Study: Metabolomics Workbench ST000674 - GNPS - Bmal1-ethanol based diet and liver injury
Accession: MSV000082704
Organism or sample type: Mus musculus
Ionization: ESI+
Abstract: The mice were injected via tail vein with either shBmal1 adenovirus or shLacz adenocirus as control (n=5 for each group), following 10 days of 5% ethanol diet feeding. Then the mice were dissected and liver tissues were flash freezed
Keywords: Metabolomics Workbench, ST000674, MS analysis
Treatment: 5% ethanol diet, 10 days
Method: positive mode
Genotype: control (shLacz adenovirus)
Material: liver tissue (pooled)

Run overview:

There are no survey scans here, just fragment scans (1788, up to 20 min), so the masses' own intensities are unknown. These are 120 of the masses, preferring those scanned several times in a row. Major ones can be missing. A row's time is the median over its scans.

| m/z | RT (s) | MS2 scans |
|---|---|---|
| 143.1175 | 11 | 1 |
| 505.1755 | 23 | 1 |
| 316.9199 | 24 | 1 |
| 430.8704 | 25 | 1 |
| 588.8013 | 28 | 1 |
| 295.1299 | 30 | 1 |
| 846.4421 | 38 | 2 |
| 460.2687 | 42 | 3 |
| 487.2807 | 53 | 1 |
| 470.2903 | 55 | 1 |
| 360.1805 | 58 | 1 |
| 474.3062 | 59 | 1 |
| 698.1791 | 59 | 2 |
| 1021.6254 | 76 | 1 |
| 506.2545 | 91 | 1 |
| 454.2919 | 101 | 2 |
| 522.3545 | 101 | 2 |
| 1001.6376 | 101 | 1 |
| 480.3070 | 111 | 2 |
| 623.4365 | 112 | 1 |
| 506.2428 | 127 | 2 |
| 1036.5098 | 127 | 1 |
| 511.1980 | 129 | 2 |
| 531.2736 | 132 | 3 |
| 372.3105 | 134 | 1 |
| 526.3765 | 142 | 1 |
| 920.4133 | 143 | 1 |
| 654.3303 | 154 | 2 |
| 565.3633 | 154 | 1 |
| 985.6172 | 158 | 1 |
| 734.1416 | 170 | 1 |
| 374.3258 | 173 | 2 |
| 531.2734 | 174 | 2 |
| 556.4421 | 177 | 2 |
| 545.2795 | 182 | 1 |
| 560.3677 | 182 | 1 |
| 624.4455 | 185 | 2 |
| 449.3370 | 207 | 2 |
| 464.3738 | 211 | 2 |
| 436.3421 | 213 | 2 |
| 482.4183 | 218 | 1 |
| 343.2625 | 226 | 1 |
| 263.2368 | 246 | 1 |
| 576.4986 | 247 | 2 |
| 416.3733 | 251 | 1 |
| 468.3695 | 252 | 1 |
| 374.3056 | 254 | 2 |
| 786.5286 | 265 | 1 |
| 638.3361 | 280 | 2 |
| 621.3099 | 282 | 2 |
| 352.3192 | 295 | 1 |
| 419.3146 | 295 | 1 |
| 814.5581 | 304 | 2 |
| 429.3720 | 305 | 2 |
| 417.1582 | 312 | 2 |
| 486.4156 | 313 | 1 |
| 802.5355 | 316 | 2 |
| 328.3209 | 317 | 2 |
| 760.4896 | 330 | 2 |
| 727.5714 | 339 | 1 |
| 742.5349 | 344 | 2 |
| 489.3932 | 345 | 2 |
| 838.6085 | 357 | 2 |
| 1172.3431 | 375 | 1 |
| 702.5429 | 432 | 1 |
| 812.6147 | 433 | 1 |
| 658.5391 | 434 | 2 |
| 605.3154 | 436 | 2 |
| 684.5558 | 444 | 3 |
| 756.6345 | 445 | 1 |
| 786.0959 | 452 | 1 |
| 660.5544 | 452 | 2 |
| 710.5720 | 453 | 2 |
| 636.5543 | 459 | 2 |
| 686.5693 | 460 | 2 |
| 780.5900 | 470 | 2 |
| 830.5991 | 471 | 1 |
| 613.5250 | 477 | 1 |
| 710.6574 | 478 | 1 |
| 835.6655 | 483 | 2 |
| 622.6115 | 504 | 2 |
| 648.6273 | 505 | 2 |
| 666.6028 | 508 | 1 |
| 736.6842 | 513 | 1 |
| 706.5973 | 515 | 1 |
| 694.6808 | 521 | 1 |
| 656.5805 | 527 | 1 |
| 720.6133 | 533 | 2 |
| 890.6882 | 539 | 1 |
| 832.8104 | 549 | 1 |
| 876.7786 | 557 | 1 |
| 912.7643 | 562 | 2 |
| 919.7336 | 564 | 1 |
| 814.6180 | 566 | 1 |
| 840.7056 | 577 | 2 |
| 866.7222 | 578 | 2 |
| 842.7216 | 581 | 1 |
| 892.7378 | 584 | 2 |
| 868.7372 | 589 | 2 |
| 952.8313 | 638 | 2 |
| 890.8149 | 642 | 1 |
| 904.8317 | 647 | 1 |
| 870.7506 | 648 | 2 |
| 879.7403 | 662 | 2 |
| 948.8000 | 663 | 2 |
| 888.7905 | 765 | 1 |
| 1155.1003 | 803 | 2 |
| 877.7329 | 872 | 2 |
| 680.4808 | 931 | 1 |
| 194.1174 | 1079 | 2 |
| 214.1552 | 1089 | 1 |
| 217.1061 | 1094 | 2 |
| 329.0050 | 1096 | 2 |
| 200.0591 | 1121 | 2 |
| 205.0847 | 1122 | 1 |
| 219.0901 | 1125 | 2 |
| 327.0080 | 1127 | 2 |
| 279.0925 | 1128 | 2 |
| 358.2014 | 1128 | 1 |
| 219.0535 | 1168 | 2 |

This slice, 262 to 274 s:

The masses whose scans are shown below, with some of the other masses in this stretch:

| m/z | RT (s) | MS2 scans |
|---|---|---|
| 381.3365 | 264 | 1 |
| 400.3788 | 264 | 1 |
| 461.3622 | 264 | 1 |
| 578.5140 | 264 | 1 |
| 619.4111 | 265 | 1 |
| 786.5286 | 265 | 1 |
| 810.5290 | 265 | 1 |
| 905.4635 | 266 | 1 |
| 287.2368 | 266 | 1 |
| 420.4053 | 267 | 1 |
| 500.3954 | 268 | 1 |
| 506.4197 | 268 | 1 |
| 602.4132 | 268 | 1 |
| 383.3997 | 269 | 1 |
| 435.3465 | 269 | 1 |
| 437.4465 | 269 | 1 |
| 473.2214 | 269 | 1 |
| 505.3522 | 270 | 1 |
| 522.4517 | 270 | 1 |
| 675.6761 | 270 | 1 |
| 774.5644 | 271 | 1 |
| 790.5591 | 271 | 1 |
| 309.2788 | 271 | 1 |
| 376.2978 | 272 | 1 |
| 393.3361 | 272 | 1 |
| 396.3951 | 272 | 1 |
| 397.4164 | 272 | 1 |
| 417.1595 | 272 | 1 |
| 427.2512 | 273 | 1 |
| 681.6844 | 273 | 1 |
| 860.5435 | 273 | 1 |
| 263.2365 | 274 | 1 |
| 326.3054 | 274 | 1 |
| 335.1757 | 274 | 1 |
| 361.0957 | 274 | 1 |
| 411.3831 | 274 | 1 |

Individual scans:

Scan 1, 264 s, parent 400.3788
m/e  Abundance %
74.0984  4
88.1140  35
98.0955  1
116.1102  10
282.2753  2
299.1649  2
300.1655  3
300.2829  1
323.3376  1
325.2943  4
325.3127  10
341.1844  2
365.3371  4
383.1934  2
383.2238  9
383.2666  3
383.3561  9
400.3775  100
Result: Tentative composition C24H50NO3+. A better scan would help confirm this.

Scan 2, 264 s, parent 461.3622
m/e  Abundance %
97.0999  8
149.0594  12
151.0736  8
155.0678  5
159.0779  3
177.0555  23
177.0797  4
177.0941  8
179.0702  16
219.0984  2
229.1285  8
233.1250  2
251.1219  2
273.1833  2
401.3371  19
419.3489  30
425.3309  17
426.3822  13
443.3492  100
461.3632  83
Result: Ion formula C29H49O4+; adduct and structure open. A better scan would help confirm this.

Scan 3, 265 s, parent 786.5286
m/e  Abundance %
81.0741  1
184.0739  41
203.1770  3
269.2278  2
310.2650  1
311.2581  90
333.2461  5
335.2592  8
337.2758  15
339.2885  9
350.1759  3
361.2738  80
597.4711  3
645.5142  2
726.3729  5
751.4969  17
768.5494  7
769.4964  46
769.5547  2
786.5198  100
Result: Ion formula C42H77NO10P+; adduct and structure open. Class: Glycerophospholipids.
Peak formulas, by exact mass:
- 786.5198: C42H77NO10P+ precursor
- 361.2738: C23H37O3+
- 339.2885: C21H39O3+
- 337.2758: C21H37O3+
- 335.2592: C21H35O3+
- 311.2581: C19H35O3+
- 184.0739: C5H15NO4P+

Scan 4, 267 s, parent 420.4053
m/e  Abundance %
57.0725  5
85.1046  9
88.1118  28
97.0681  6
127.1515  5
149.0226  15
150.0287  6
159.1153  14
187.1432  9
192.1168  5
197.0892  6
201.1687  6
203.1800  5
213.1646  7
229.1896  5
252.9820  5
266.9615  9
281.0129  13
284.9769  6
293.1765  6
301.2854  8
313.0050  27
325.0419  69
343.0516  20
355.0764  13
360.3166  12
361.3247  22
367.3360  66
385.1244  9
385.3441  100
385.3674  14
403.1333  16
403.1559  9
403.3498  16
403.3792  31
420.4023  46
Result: Neutral losses: NH3 to 403.3792, H2O + NH3 to 385.3674. Small ions: 88.1118 C5H14N+.

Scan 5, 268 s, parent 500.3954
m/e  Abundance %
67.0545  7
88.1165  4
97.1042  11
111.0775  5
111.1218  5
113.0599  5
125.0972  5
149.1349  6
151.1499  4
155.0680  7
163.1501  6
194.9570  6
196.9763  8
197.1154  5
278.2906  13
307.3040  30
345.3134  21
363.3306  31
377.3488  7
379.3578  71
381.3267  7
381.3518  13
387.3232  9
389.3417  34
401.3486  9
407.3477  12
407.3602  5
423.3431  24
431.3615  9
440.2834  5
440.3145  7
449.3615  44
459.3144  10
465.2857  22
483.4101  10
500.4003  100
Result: Small ions: 125.0972 C8H13O+, 67.0545 C5H7+.

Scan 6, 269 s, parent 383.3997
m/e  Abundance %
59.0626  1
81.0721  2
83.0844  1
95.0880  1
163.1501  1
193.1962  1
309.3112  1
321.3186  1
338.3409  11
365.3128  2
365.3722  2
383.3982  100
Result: Tentative composition C24H51N2O+.
Chance of each structure for C24H50N2O [M+H]+:
- N',N'-dimethyldocosanehydrazide, CCCCCCCCCCCCCCCCCCCCCC(=O)NN(C)C: 17%
- N-[3-(dimethylamino)propyl]nonadecanamide, CCCCCCCCCCCCCCCCCCC(=O)NCCCN(C)C: 14%
- N-[4-(dimethylamino)butyl]octadecanamide, CCCCCCCCCCCCCCCCCC(=O)NCCCCN(C)C: 4%
- other: 65%
Peak formulas, by exact mass:
- 383.3982: C24H51N2O+ precursor
- 338.3409: C22H44NO+
- 193.1962: C14H25+

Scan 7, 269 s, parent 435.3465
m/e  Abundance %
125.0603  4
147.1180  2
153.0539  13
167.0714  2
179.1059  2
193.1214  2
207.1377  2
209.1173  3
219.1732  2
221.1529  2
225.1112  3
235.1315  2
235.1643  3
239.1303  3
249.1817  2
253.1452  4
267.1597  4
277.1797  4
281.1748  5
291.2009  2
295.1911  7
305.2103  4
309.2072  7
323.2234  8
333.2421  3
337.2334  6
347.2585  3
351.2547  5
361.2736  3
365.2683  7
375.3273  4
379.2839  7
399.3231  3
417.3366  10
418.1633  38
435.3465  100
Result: Likely formula C27H46O4 ([M+H]+, ion C27H47O4+).
Peak formulas, by exact mass:
- 435.3465: C27H47O4+ precursor
- 417.3366: C27H45O3+
- 379.2839: C23H39O4+
- 375.3273: C25H43O2+
- 365.2683: C22H37O4+
- 361.2736: C23H37O3+
- 351.2547: C21H35O4+
- 347.2585: C22H35O3+
- 333.2421: C21H33O3+
- 323.2234: C19H31O4+
- 309.2072: C18H29O4+
- 305.2103: C19H29O3+
- 295.1911: C17H27O4+
- 281.1748: C16H25O4+
- 277.1797: C17H25O3+
- 267.1597: C15H23O4+
- 253.1452: C14H21O4+
- 235.1315: C14H19O3+
- 225.1112: C12H17O4+
- 221.1529: C14H21O2+
- 219.1732: C15H23O+
- 209.1173: C12H17O3+
- 207.1377: C13H19O2+
- 193.1214: C12H17O2+
- 179.1059: C11H15O2+
- 167.0714: C9H11O3+
- 153.0539: C8H9O3+
- 147.1180: C11H15+
- 125.0603: C7H9O2+

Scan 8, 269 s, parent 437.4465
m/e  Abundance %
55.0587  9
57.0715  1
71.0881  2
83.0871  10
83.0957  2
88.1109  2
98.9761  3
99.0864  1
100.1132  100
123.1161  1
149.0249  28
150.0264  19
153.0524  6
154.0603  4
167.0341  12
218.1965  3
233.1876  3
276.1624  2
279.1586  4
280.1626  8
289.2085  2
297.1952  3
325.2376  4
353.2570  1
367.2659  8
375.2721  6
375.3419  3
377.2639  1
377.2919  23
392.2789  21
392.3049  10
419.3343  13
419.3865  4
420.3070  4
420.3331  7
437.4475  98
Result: Tentative composition C28H57N2O+. A better scan would help confirm this.

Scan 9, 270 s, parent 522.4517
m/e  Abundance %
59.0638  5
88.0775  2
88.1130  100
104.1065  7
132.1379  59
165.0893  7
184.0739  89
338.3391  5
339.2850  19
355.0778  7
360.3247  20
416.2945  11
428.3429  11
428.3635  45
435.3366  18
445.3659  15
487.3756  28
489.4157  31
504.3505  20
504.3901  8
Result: Formula candidates: C32H60NO4+, score 0.68. If C32H60NO4+: assigned product ions: 445.3659 C29H49O3+, 360.3247 C24H42NO+.

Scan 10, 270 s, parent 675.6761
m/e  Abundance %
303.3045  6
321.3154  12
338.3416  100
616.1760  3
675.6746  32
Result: Ion formula C44H87N2O2+; adduct and structure open.
Peak formulas, by exact mass:
- 675.6746: C44H87N2O2+ precursor
- 338.3416: C22H44NO+
- 321.3154: C22H41O+
- 303.3045: C22H39+

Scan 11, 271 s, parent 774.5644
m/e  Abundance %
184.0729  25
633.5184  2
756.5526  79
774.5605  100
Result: A weak lead: PC 34:2;O, C42H80NO9P, [M+H]+. A better scan would help confirm this.
Peak formulas, by exact mass:
- 774.5605: C42H81NO9P+ precursor
- 756.5526: C42H79NO8P+
- 184.0729: C5H15NO4P+

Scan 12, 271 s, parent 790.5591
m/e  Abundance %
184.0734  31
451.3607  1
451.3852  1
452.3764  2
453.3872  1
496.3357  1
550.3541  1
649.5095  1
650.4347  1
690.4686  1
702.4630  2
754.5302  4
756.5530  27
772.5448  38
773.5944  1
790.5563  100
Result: Tentative composition C42H81NO10P+.
Peak formulas, by exact mass:
- 790.5563: C42H81NO10P+ precursor
- 772.5448: C42H79NO9P+
- 452.3764: C27H50NO4+
- 184.0734: C5H15NO4P+

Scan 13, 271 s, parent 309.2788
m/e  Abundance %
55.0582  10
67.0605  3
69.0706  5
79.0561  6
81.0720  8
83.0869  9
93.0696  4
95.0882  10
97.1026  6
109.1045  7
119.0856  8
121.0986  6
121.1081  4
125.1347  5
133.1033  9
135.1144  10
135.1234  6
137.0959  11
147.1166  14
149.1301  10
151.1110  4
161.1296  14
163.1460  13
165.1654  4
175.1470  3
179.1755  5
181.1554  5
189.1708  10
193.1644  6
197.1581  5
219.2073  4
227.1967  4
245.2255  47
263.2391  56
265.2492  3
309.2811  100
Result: Ion formula C20H37O2+; adduct and structure open. A better scan would help confirm this.

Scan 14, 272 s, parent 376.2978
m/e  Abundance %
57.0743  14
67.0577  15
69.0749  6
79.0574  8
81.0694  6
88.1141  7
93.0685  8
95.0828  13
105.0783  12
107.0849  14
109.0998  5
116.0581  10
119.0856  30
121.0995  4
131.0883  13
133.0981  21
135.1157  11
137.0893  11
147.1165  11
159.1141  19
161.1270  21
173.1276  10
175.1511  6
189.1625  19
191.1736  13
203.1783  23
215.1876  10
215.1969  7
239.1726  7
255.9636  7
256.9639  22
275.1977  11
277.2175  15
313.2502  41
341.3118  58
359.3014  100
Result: Small ions: 147.1165 C11H15+, 119.0856 C9H11+, 107.0849 C8H11+, 81.0694 C6H9+.

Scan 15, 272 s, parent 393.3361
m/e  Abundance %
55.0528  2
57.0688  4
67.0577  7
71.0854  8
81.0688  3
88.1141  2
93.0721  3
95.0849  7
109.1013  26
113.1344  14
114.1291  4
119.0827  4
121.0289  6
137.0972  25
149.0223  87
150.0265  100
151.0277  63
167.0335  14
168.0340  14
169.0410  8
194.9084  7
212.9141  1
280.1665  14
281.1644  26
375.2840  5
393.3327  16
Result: Small ions: 137.0972 C9H13O+, 109.1013 C8H13+, 95.0849 C7H11+, 71.0854 C5H11+.

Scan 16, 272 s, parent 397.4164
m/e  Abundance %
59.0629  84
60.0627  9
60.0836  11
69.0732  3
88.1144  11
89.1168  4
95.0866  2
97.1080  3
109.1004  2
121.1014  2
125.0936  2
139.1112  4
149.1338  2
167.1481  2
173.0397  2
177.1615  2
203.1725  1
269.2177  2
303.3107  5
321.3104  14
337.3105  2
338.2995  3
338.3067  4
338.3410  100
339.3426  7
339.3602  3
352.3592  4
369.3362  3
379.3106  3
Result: Likely formula C25H53N2O ([M]+, ion C25H53N2O+).

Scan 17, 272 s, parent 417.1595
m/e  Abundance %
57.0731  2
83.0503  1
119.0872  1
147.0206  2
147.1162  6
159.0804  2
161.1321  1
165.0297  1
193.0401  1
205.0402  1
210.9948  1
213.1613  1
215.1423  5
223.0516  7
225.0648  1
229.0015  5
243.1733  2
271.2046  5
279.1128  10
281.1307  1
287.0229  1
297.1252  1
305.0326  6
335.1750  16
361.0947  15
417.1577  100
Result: Ion formula C19H31O6P2+; adduct and structure open.
Peak formulas, by exact mass:
- 417.1577: C19H31O6P2+ precursor
- 361.0947: C15H23O6P2+
- 305.0326: C11H15O6P2+
- 279.1128: C8H25O6P2+
- 243.1733: C17H23O+
- 229.0015: C5H11O6P2+
- 223.0516: C11H12O3P+
- 215.1423: C15H19O+
- 193.0401: C3H15O5P2+
- 159.0804: C11H11O+
- 147.1162: C11H15+
- 147.0206: C5H8O3P+
- 83.0503: C5H7O+

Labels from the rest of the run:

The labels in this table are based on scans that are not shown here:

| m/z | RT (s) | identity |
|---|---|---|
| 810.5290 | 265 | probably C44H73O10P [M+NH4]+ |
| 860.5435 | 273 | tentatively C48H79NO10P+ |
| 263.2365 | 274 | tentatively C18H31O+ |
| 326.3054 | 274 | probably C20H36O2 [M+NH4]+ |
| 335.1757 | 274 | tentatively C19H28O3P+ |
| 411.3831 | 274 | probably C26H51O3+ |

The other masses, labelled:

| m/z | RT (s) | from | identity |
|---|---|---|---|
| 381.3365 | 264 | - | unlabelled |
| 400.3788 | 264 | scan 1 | tentatively C24H50NO3+ |
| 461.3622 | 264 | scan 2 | probably C29H49O4+ |
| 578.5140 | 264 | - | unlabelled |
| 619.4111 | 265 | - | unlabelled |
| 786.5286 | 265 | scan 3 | C42H77NO10P+ |
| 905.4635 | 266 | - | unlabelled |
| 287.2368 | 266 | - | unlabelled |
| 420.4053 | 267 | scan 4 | unlabelled |
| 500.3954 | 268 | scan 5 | unlabelled |
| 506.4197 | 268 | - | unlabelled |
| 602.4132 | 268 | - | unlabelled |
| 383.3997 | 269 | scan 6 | tentatively C24H51N2O+ |
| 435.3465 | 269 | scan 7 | probably C27H46O4 [M+H]+ |
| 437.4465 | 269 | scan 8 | tentatively C28H57N2O+ |
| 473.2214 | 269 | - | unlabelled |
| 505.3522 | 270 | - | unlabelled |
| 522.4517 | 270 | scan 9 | unlabelled |
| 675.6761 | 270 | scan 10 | C44H87N2O2+ |
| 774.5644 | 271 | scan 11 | tentatively PC 34:2;O, C42H80NO9P [M+H]+ |
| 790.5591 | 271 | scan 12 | tentatively C42H81NO10P+ |
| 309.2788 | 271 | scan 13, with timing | probably [M+H]+ of the molecule that gives 326.3054 (C20H36O2) |
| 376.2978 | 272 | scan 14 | unlabelled |
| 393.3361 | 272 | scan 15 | unlabelled |
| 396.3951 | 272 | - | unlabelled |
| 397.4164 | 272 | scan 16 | probably C25H53N2O [M]+ |
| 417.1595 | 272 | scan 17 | C19H31O6P2+ |
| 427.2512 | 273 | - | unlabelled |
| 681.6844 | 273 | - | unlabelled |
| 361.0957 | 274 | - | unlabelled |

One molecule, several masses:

- At 274 s, 2 masses probably come from one molecule, C20H36O2: 326.3054 [M+NH4]+ and 309.2788 [M+H]+.